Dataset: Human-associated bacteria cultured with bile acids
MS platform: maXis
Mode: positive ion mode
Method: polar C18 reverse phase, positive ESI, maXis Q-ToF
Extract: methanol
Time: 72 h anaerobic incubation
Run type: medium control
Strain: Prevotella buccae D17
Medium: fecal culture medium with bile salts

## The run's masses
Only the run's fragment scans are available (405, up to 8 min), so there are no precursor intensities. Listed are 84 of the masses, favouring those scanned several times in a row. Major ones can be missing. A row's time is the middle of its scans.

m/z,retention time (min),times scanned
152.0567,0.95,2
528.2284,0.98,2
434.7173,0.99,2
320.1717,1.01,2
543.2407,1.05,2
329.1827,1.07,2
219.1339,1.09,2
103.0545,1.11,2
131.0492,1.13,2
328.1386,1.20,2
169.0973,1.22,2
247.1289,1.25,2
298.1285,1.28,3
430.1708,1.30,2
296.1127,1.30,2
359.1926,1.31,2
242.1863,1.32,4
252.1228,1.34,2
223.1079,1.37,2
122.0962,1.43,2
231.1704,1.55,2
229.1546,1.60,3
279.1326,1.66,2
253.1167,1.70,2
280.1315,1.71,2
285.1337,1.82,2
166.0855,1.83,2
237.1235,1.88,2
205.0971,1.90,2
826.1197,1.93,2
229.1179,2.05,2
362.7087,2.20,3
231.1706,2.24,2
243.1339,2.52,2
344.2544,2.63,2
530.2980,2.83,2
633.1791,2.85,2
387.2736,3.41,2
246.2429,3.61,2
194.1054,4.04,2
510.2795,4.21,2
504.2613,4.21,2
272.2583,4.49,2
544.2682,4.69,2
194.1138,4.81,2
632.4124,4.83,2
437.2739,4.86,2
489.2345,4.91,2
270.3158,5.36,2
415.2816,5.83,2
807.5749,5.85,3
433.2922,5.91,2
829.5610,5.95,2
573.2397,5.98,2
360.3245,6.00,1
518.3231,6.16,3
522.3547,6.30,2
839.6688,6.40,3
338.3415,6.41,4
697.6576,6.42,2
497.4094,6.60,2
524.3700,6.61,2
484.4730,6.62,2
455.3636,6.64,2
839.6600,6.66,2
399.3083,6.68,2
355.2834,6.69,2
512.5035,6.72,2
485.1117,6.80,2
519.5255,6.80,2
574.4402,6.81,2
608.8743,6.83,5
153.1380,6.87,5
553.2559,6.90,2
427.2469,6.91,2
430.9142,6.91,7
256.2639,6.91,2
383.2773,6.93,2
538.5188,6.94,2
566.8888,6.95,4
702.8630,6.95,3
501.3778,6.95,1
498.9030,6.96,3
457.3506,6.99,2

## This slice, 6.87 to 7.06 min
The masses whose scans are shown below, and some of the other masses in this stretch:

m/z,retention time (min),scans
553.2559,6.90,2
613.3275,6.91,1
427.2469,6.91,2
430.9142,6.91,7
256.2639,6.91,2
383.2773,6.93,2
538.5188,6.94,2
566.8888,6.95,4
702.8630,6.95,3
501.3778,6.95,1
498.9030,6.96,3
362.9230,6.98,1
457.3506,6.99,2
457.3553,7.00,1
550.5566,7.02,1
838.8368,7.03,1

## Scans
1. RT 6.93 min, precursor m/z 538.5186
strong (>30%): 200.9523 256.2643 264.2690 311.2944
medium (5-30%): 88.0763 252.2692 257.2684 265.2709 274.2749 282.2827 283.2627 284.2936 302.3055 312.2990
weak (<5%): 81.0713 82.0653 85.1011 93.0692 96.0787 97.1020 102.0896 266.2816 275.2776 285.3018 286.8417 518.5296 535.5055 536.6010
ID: Tentatively the lipid Cer 34:1;O2 (C34H67NO3, [M+H]+).
Peaks:
- 311.2944 C20H39O2+
- 302.3055 C18H40NO2+
- 284.2936 C18H38NO+
- 283.2627 C18H35O2+
- 274.2749 C16H36NO2+
- 264.2690 C18H34N+
- 256.2643 C16H34NO+
- 252.2692 C17H34N+
- 88.0763 C4H10NO+

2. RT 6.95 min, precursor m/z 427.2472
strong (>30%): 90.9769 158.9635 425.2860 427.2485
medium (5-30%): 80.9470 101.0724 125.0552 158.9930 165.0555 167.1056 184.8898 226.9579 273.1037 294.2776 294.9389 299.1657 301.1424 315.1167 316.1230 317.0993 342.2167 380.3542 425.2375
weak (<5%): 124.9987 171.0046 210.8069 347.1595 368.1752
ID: Tentative composition C24H36NaO5+. This scan alone may not settle the call. Much of the strong signal is not assigned to this ion.

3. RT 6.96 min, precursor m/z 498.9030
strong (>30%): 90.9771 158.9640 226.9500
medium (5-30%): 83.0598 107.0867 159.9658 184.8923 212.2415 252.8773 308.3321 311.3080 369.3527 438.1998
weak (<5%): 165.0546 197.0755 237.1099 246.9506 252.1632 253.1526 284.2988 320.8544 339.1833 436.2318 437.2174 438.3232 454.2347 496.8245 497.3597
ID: Reads as salt cluster ion.

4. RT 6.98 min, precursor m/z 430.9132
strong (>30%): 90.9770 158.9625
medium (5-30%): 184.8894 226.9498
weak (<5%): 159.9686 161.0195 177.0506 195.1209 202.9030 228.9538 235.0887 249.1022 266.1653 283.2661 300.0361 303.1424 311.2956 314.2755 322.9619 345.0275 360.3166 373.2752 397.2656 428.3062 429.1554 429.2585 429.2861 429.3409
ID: Reads as salt cluster ion.

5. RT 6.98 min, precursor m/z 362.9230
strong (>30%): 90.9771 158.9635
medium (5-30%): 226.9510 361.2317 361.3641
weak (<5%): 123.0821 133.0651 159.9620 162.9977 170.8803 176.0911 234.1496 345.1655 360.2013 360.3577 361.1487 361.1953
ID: Reads as salt cluster ion.

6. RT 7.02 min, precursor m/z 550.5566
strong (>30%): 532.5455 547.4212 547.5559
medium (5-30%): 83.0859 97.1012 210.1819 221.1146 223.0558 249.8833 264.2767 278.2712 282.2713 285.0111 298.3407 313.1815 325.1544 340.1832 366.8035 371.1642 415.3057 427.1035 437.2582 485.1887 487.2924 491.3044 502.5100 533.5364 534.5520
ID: Tentative composition C36H72NO2+.

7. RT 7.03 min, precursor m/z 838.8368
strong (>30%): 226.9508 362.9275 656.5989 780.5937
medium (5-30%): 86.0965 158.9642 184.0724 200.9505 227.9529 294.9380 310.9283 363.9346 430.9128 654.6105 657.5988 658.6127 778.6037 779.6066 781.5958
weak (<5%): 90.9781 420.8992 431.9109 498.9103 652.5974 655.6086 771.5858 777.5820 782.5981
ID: Reads as salt cluster ion. This scan alone may not settle the call.

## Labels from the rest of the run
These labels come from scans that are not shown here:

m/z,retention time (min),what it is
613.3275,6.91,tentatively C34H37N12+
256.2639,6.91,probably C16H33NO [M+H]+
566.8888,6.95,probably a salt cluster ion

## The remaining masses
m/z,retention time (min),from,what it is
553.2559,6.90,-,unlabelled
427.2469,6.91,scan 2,tentatively C24H36NaO5+ (the spectrum may be mixed)
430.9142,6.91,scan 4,probably a salt cluster ion
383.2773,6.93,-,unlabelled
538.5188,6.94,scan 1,"tentatively Cer 34:1;O2, C34H67NO3 [M+H]+"
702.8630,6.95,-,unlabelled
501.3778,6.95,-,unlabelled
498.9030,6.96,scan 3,probably a salt cluster ion
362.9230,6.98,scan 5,probably a salt cluster ion
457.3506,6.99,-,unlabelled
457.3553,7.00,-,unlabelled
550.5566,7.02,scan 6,tentatively C36H72NO2+
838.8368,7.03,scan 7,probably a salt cluster ion